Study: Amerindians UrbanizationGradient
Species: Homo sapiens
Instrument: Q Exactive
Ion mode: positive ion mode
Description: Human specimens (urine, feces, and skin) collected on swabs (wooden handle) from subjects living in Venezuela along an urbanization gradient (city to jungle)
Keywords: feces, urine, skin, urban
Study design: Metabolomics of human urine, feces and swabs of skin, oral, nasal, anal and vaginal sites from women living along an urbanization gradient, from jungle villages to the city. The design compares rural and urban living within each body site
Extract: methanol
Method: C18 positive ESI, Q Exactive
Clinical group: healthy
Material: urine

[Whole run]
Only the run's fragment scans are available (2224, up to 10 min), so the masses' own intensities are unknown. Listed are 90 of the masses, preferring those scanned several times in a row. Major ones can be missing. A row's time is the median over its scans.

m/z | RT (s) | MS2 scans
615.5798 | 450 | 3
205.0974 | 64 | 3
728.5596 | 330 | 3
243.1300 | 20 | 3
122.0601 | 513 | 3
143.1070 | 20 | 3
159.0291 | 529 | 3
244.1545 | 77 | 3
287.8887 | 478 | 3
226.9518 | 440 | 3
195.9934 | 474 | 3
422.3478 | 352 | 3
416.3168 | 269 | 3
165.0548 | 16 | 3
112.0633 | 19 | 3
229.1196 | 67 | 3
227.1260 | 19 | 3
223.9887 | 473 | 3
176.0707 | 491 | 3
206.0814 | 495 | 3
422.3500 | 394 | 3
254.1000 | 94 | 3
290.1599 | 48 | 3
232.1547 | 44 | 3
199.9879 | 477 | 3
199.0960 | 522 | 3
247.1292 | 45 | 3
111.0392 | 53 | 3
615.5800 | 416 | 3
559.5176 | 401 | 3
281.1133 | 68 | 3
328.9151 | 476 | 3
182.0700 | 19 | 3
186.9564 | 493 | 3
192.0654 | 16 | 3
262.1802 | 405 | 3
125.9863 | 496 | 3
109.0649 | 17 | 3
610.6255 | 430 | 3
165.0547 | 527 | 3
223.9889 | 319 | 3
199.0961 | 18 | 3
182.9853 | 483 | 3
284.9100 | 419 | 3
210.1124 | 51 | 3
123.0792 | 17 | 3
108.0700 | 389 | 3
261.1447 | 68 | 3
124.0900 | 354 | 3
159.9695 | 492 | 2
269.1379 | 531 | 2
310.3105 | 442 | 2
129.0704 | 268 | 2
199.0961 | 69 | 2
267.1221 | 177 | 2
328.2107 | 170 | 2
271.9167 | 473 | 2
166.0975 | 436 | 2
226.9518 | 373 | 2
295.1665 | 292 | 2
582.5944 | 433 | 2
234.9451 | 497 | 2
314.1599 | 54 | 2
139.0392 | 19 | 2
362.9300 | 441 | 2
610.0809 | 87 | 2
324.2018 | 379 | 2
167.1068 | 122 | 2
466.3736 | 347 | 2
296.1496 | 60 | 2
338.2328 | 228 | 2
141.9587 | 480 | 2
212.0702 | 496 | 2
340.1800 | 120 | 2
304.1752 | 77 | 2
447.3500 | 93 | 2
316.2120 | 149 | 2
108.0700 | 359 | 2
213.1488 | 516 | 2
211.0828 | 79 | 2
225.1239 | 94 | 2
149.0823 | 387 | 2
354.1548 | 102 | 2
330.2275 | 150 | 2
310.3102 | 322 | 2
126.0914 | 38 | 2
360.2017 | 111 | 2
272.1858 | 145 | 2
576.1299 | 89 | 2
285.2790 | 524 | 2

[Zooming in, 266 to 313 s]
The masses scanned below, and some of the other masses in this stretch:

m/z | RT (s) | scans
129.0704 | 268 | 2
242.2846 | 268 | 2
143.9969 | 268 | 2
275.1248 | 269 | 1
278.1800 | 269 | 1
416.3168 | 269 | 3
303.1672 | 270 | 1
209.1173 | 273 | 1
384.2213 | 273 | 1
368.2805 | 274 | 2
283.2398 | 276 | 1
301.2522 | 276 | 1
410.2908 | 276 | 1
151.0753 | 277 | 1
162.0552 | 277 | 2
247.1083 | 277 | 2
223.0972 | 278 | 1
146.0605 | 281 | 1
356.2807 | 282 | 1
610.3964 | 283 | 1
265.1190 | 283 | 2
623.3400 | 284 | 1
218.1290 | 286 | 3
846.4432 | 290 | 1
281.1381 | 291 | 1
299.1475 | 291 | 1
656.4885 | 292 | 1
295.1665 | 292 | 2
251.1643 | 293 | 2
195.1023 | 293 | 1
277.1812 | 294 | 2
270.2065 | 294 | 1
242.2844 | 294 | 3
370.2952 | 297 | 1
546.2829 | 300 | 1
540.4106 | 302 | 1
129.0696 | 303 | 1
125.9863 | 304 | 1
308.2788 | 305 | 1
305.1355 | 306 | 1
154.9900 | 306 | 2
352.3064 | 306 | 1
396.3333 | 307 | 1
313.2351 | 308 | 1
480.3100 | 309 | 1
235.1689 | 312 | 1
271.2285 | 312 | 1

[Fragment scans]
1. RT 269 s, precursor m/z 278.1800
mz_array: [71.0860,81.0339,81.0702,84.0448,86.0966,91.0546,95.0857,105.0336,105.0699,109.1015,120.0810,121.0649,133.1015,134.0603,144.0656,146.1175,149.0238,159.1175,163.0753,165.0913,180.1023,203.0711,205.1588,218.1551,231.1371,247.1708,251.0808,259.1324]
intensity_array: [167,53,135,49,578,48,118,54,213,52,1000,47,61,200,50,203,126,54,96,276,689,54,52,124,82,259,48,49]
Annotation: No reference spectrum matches. No confident formula. Small ions: 86.0966 C5H12N+, 71.0860 C5H11+. Possible markers: 86.0966 (leucine or isoleucine immonium).

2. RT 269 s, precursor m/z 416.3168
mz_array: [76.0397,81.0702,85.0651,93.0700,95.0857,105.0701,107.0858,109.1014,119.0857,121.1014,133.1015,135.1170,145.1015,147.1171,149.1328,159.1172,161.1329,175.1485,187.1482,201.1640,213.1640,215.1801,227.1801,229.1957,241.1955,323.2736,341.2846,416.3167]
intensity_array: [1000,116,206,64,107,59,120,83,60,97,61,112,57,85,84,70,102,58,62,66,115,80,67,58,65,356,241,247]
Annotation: Composition C26H42NO3+; not identified further. Class: Steroids and steroid derivatives.
Peak formulas, by exact mass: 416.3167 = C26H42NO3+ (precursor); 341.2846 = C24H37O+ (loss of C2H5NO2); 323.2736 = C24H35+ (loss of C2H7NO3); 241.1955 = C18H25+ (loss of C8H17NO3); 229.1957 = C17H25+ (loss of C9H17NO3); 227.1801 = C17H23+ (loss of C9H19NO3); 215.1801 = C16H23+; 213.1640 = C16H21+; 201.1640 = C15H21+; 187.1482 = C14H19+; 175.1485 = C13H19+; 161.1329 = C12H17+; 159.1172 = C12H15+; 149.1328 = C11H17+; 147.1171 = C11H15+; 145.1015 = C11H13+; 135.1170 = C10H15+; 133.1015 = C10H13+; 121.1014 = C9H13+; 119.0857 = C9H11+; 109.1014 = C8H13+; 107.0858 = C8H11+; 105.0701 = C8H9+; 95.0857 = C7H11+; 93.0700 = C7H9+; 85.0651 = C5H9O+; 81.0702 = C6H9+; 76.0397 = C2H6NO2+

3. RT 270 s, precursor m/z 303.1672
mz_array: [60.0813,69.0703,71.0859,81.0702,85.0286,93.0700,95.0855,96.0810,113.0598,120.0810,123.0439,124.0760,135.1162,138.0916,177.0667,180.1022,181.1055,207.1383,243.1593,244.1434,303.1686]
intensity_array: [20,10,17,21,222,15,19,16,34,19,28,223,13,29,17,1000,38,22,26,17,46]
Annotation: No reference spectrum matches. Candidate ion formulas, none certain: C12H23N4O5+ 0.08. Small ions: 124.0760 C7H10NO+, 85.0286 C4H5O2+. Possible markers: 85.0286 (the acylcarnitine marker).

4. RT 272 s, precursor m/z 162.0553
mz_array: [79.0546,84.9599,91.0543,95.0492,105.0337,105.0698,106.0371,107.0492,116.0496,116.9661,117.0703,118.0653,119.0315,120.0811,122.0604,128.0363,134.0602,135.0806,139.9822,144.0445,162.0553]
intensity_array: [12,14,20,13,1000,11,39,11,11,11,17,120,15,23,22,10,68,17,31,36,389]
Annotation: Composition C9H8NO2+; not identified further.
Peak formulas, by exact mass: 162.0553 = C9H8NO2+ (precursor); 134.0602 = C8H8NO+ (loss of CO); 118.0653 = C8H8N+ (loss of CO2); 105.0337 = C7H5O+ (loss of C2H3NO)

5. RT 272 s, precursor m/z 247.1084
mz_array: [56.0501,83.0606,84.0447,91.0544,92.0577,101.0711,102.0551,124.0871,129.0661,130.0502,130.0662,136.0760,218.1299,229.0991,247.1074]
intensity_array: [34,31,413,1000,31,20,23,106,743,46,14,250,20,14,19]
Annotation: [M+H]+, C13H14N2O3, C1CC(=O)NC(=O)C1NC(=O)Cc1ccccc1, Antineoplaston A10 [level 2]. (Carboxylic acids and derivatives).
Peak formulas, by exact mass: 247.1074 = C13H15N2O3+ (precursor); 136.0760 = C8H10NO+ from *NC(=O)Cc1ccccc1; 129.0661 = C5H9N2O2+ from *NC1CCC(=O)NC1=O; 101.0711 = C4H9N2O+ (loss of C9H6O2); 91.0544 = C7H7+ benzyl/tropylium; 84.0447 = C4H6NO+ (loss of C9H9NO2); 83.0606 = C4H7N2+ (loss of C9H8O3); 56.0501 = C3H6N+ (loss of C10H9NO3)

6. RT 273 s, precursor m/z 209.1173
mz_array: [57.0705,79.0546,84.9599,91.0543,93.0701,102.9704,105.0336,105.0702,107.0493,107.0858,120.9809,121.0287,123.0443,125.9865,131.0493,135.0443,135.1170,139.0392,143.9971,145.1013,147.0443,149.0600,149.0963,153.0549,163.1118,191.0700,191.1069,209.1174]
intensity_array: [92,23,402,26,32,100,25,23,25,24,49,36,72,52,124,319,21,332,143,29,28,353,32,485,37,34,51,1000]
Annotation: Composition C12H17O3+; not identified further.
Peak formulas, by exact mass: 209.1174 = C12H17O3+ (precursor); 191.1069 = C12H15O2+ (loss of H2O); 163.1118 = C11H15O+ (loss of CH2O2); 153.0549 = C8H9O3+ (loss of C4H8); 149.0963 = C10H13O+ (loss of C2H4O2); 149.0600 = C9H9O2+ (loss of C3H8O); 147.0443 = C9H7O2+; 145.1013 = C11H13+ (loss of CH2O2 + H2O); 139.0392 = C7H7O3+ (loss of C5H10); 135.1170 = C10H15+ (loss of C2H2O3); 135.0443 = C8H7O2+ (loss of C4H10O); 131.0493 = C9H7O+; 123.0443 = C7H7O2+ (loss of C5H10O); 121.0287 = C7H5O2+ (loss of C5H12O); 107.0858 = C8H11+ (loss of C4H6O3); 107.0493 = C7H7O+ (loss of C5H10O2); 105.0702 = C8H9+ (loss of C4H8O3); 105.0336 = C7H5O+ (loss of C5H12O2); 93.0701 = C7H9+ (loss of C5H8O3); 91.0543 = C7H7+ (loss of C5H10O3); 79.0546 = C6H7+ (loss of C6H10O3); 57.0705 = C4H9+ (loss of C8H8O3)
Possible structures for C12H16O3 [M+H]+ (probability): 0.10 1-(2,4-dihydroxyphenyl)-3-methylpentan-1-one, CCC(C)CC(=O)c1ccc(O)cc1O; 0.03 1-(2,4-dihydroxyphenyl)-3,3-dimethylbutan-1-one, CC(C)(C)CC(=O)c1ccc(O)cc1O; 0.87 something else

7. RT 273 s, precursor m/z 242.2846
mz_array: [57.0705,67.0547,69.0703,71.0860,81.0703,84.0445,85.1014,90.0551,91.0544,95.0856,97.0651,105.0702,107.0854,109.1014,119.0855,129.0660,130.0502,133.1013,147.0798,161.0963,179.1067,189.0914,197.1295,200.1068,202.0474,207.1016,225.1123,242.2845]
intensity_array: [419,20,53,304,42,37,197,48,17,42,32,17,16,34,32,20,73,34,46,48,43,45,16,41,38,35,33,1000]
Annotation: Composition C16H36N+; not identified further. Class: Organonitrogen compounds.
Peak formulas, by exact mass: 242.2845 = C16H36N+ (precursor); 85.1014 = C6H13+ (loss of C10H23N); 71.0860 = C5H11+ (loss of C11H25N); 69.0703 = C5H9+; 57.0705 = C4H9+ (loss of C12H27N)

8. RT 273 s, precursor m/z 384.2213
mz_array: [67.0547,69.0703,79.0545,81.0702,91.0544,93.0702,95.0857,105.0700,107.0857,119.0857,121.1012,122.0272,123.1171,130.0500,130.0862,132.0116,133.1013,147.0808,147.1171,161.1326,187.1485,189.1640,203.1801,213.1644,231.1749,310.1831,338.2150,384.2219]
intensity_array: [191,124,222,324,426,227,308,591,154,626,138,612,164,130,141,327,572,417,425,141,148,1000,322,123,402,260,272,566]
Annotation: Ion C20H34NO4S+, likely [M+H]+ of C20H33NO4S; structure open.
Peak formulas, by exact mass: 384.2219 = C20H34NO4S+ (precursor); 338.2150 = C19H32NO2S+ (loss of CH2O2); 310.1831 = C17H28NO2S+ (loss of C3H6O2); 231.1749 = C16H23O+ (loss of C4H11NO3S); 213.1644 = C16H21+; 203.1801 = C15H23+ (loss of C5H11NO4S); 189.1640 = C14H21+ (loss of C6H13NO4S); 187.1485 = C14H19+ (loss of C6H15NO4S); 161.1326 = C12H17+; 147.1171 = C11H15+; 147.0808 = C10H11O+; 133.1013 = C10H13+; 132.0116 = C4H6NO2S+; 130.0862 = C6H12NO2+; 130.0500 = C5H8NO3+; 123.1171 = C9H15+; 122.0272 = C3H8NO2S+; 121.1012 = C9H13+; 119.0857 = C9H11+; 107.0857 = C8H11+; 105.0700 = C8H9+; 95.0857 = C7H11+; 93.0702 = C7H9+; 91.0544 = C7H7+; 81.0702 = C6H9+; 79.0545 = C6H7+; 69.0703 = C5H9+; 67.0547 = C5H7+

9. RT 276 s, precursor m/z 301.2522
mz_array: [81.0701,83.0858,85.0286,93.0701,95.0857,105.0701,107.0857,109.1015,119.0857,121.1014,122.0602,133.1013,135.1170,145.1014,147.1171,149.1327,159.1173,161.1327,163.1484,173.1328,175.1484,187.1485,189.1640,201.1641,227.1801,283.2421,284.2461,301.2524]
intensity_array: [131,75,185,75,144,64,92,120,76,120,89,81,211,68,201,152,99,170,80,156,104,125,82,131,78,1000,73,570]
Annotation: Composition C21H33O+; not identified further. Class: Steroids and steroid derivatives.
Peak formulas, by exact mass: 301.2524 = C21H33O+ (precursor); 283.2421 = C21H31+ (loss of H2O); 227.1801 = C17H23+ (loss of C4H10O); 201.1641 = C15H21+ (loss of C6H12O); 189.1640 = C14H21+ (loss of C7H12O); 187.1485 = C14H19+ (loss of C7H14O); 175.1484 = C13H19+ (loss of C8H14O); 173.1328 = C13H17+ (loss of C8H16O); 163.1484 = C12H19+ (loss of C9H14O); 161.1327 = C12H17+ (loss of C9H16O); 159.1173 = C12H15+ (loss of C9H18O); 149.1327 = C11H17+ (loss of C10H16O); 147.1171 = C11H15+ (loss of C10H18O); 145.1014 = C11H13+ (loss of C10H20O); 135.1170 = C10H15+ (loss of C11H18O); 133.1013 = C10H13+ (loss of C11H20O); 121.1014 = C9H13+ (loss of C12H20O); 119.0857 = C9H11+ (loss of C12H22O); 109.1015 = C8H13+ (loss of C13H20O); 107.0857 = C8H11+ (loss of C13H22O); 105.0701 = C8H9+ (loss of C13H24O); 95.0857 = C7H11+; 93.0701 = C7H9+; 83.0858 = C6H11+; 81.0701 = C6H9+

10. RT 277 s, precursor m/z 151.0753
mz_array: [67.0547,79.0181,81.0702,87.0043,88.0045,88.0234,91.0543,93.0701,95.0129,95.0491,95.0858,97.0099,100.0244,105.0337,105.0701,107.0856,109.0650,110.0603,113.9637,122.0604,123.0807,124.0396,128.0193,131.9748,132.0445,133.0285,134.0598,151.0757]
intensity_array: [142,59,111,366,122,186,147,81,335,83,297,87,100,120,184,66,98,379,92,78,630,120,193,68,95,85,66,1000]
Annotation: Composition C9H11O2+; not identified further. Possibly formed in the source.
Peak formulas, by exact mass: 151.0757 = C9H11O2+ (precursor); 123.0807 = C8H11O+ (loss of CO); 109.0650 = C7H9O+ (loss of C2H2O); 107.0856 = C8H11+ (loss of CO2); 105.0701 = C8H9+ (loss of CH2O2); 105.0337 = C7H5O+ (loss of C2H6O); 95.0858 = C7H11+ (loss of C2O2); 95.0491 = C6H7O+ (loss of C3H4O); 95.0129 = C5H3O2+ (loss of C4H8); 93.0701 = C7H9+ (loss of C2H2O2); 91.0543 = C7H7+ (loss of C2H4O2); 81.0702 = C6H9+ (loss of C3H2O2); 79.0181 = C5H3O+ (loss of C4H8O); 67.0547 = C5H7+ (loss of C4H4O2)

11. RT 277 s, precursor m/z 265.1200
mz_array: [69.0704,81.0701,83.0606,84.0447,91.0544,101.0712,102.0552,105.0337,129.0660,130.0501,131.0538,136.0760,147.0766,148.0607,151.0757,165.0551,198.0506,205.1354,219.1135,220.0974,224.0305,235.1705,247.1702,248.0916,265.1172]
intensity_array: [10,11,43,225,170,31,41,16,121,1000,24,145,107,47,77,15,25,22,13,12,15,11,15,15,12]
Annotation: Putatively Phenylacetylglutamine (C13H16N2O4, [M+H]+): NC(=O)CCC(NC(=O)Cc1ccccc1)C(=O)O. Class: Carboxylic acids and derivatives.
Peak formulas, by exact mass: 265.1172 = C13H17N2O4+ (precursor); 248.0916 = C13H14NO4+ (loss of NH3); 220.0974 = C12H14NO3+ (loss of CH3NO); 219.1135 = C12H15N2O2+ (loss of CH2O2); 147.0766 = C5H11N2O3+ from *NC(CCC(N)=O)C(=O)O; 136.0760 = C8H10NO+ from *NC(=O)Cc1ccccc1; 130.0501 = C5H8NO3+ from *C(CCC(N)=O)C(=O)O; 129.0660 = C5H9N2O2+ (loss of C8H8O2); 102.0552 = C4H8NO2+ (loss of C9H9NO2); 101.0712 = C4H9N2O+ (loss of C9H8O3); 91.0544 = C7H7+ benzyl/tropylium; 84.0447 = C4H6NO+ (loss of C9H11NO3); 83.0606 = C4H7N2+ (loss of C9H10O4)

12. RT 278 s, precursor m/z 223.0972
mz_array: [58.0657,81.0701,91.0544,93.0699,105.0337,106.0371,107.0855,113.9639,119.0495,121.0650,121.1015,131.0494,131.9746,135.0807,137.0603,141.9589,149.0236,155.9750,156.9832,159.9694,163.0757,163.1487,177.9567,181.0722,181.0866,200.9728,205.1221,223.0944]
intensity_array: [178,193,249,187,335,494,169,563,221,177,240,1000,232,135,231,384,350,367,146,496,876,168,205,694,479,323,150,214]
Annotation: Composition C12H15O4+; not identified further. Possibly formed in the source.
Peak formulas, by exact mass: 223.0944 = C12H15O4+ (precursor); 181.0866 = C10H13O3+ (loss of C2H2O); 163.0757 = C10H11O2+ (loss of C2H4O2); 149.0236 = C8H5O3+ (loss of C4H10O); 137.0603 = C8H9O2+ (loss of C4H6O2); 135.0807 = C9H11O+ (loss of C3H4O3); 131.0494 = C9H7O+ (loss of C3H8O3); 121.1015 = C9H13+ (loss of C3H2O4); 121.0650 = C8H9O+ (loss of C4H6O3); 119.0495 = C8H7O+ (loss of C4H8O3); 107.0855 = C8H11+ (loss of C4H4O4); 105.0337 = C7H5O+ (loss of C5H10O3); 93.0699 = C7H9+ (loss of C5H6O4); 91.0544 = C7H7+ (loss of C5H8O4); 81.0701 = C6H9+ (loss of C6H6O4)

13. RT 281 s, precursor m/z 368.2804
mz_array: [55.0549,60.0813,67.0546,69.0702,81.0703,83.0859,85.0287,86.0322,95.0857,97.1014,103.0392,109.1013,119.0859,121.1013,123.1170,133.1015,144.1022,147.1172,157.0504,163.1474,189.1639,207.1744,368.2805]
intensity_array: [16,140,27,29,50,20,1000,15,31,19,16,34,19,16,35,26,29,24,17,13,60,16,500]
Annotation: acylcarnitine; CAR 14:2; C21H37NO4; [M+H]+.
Peak formulas, by exact mass: 368.2805 = C21H38NO4+ (precursor); 189.1639 = C14H21+ (loss of C7H17NO4); 85.0287 = C4H5O2+; 81.0703 = C6H9+; 60.0813 = C3H10N+

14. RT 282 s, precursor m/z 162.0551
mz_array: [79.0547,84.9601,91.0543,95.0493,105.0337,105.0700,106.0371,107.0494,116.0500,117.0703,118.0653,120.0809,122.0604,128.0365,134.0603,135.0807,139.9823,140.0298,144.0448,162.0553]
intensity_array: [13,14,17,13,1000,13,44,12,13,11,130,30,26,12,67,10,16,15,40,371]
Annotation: Composition C9H8NO2+; not identified further.
Peak formulas, by exact mass: 162.0553 = C9H8NO2+ (precursor); 144.0448 = C9H6NO+ (loss of H2O); 134.0603 = C8H8NO+ (loss of CO); 118.0653 = C8H8N+ (loss of CO2); 105.0337 = C7H5O+ (loss of C2H3NO)

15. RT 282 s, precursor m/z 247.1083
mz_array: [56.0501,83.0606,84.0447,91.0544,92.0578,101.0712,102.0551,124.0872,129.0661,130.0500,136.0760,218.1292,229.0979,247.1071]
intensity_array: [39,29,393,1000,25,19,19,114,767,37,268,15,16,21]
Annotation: Putatively Antineoplaston A10 (C13H14N2O3, [M+H]+): O=C1CCC(NC(=O)Cc2ccccc2)C(=O)N1.
Peak formulas, by exact mass: 247.1071 = C13H15N2O3+ (precursor); 229.0979 = C13H13N2O2+ (loss of H2O); 136.0760 = C8H10NO+ from *NC(=O)Cc1ccccc1; 129.0661 = C5H9N2O2+ from *NC1CCC(=O)NC1=O; 101.0712 = C4H9N2O+ (loss of C9H6O2); 91.0544 = C7H7+ benzyl/tropylium; 84.0447 = C4H6NO+ (loss of C9H9NO2); 83.0606 = C4H7N2+ (loss of C9H8O3); 56.0501 = C3H6N+ (loss of C10H9NO3)

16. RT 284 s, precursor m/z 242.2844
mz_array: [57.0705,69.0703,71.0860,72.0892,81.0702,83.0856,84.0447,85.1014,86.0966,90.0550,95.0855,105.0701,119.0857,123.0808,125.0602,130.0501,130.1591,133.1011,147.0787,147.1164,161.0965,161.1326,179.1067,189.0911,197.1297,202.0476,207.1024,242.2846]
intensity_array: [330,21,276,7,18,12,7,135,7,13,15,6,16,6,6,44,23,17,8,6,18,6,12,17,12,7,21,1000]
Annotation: Composition C16H36N+; not identified further. Class: Organonitrogen compounds.
Peak formulas, by exact mass: 242.2846 = C16H36N+ (precursor); 130.1591 = C8H20N+ (loss of C8H16); 85.1014 = C6H13+ (loss of C10H23N); 71.0860 = C5H11+ (loss of C11H25N); 69.0703 = C5H9+; 57.0705 = C4H9+ (loss of C12H27N)

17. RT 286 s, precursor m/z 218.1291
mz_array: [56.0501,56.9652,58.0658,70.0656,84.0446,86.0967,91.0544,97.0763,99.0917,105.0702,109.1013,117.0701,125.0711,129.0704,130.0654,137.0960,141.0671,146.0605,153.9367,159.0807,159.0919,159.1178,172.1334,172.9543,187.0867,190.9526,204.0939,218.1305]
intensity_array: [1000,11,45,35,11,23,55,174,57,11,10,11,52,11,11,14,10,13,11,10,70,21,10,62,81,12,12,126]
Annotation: Level 3: C12H15N3O | [M+H]+ | Noramidopyrine or isomer | CNc1c(C)n(C)n(-c2ccccc2)c1=O.
Peak formulas, by exact mass: 218.1305 = C12H16N3O+ (precursor); 159.0919 = C10H11N2+ (loss of C2H5NO); 97.0763 = C5H9N2+ (loss of C7H7NO); 70.0656 = C4H8N+ (loss of C8H8N2O); 58.0658 = C3H8N+ (loss of C9H8N2O); 56.0501 = C3H6N+ (loss of C9H10N2O)

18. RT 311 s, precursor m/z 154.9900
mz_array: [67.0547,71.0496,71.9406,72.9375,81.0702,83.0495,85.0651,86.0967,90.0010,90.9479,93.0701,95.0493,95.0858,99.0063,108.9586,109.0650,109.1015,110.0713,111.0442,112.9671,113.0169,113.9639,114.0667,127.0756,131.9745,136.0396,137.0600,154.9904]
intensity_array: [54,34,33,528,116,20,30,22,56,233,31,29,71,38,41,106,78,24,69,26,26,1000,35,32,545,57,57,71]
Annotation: Reads as iron adduct ion (FeC4H7N2O+).

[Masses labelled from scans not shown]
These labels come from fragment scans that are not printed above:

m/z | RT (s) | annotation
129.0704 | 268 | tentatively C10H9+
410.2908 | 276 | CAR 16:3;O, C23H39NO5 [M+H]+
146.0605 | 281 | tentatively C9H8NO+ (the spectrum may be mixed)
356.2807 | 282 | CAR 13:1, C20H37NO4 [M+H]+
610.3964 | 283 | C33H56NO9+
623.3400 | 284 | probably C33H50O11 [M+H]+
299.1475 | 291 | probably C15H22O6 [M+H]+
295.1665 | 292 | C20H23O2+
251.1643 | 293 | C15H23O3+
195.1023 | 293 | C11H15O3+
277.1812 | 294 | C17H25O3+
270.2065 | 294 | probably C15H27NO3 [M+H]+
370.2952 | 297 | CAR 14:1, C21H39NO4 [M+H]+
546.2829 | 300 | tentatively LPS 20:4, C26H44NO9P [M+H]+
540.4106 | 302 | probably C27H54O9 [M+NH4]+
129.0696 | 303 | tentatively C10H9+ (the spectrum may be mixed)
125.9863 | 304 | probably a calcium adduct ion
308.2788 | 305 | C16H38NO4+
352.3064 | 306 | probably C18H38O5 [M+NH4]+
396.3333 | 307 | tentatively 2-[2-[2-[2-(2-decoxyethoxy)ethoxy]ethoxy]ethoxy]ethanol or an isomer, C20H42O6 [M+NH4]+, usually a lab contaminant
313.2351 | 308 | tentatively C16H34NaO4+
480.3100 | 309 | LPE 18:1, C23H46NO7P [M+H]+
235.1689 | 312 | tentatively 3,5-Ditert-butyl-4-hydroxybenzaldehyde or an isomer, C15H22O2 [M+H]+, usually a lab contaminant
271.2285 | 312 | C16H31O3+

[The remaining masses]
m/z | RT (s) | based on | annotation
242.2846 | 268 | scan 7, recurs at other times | C16H36N+ (perhaps background, or a peak's tail)
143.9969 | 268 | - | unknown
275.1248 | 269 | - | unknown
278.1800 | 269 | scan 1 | unknown
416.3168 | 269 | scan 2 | C26H42NO3+
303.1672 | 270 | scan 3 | unknown
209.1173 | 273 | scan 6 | C12H17O3+
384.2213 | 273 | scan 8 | probably C20H33NO4S [M+H]+
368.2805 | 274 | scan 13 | CAR 14:2, C21H37NO4 [M+H]+
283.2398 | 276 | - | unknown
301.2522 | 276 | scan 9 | C21H33O+
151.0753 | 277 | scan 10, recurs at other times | C9H11O2+ (perhaps background, or a peak's tail)
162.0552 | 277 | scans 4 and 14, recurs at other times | C9H8NO2+ (perhaps background, or a peak's tail)
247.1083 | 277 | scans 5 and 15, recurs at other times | putatively Antineoplaston A10, C13H14N2O3 [M+H]+ (perhaps background, or a peak's tail)
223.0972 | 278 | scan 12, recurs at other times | C12H15O4+ (perhaps background, or a peak's tail)
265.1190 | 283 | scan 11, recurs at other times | putatively Phenylacetylglutamine, C13H16N2O4 [M+H]+ (perhaps background, or a peak's tail)
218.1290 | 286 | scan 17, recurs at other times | tentatively Noramidopyrine or an isomer, C12H15N3O [M+H]+ (perhaps background, or a peak's tail)
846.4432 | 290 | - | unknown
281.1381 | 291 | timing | probably [M+H-H2O]+ of the molecule that gives 299.1475 (C15H22O6)
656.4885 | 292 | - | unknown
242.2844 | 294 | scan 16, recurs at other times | C16H36N+ (perhaps background, or a peak's tail)
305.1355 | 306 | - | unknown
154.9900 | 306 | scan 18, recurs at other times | probably an iron adduct ion (perhaps background, or a peak's tail)

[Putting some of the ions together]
- At 291 s, 2 masses probably come from one molecule, C15H22O6: 299.1475 [M+H]+ and 281.1381 [M+H-H2O]+.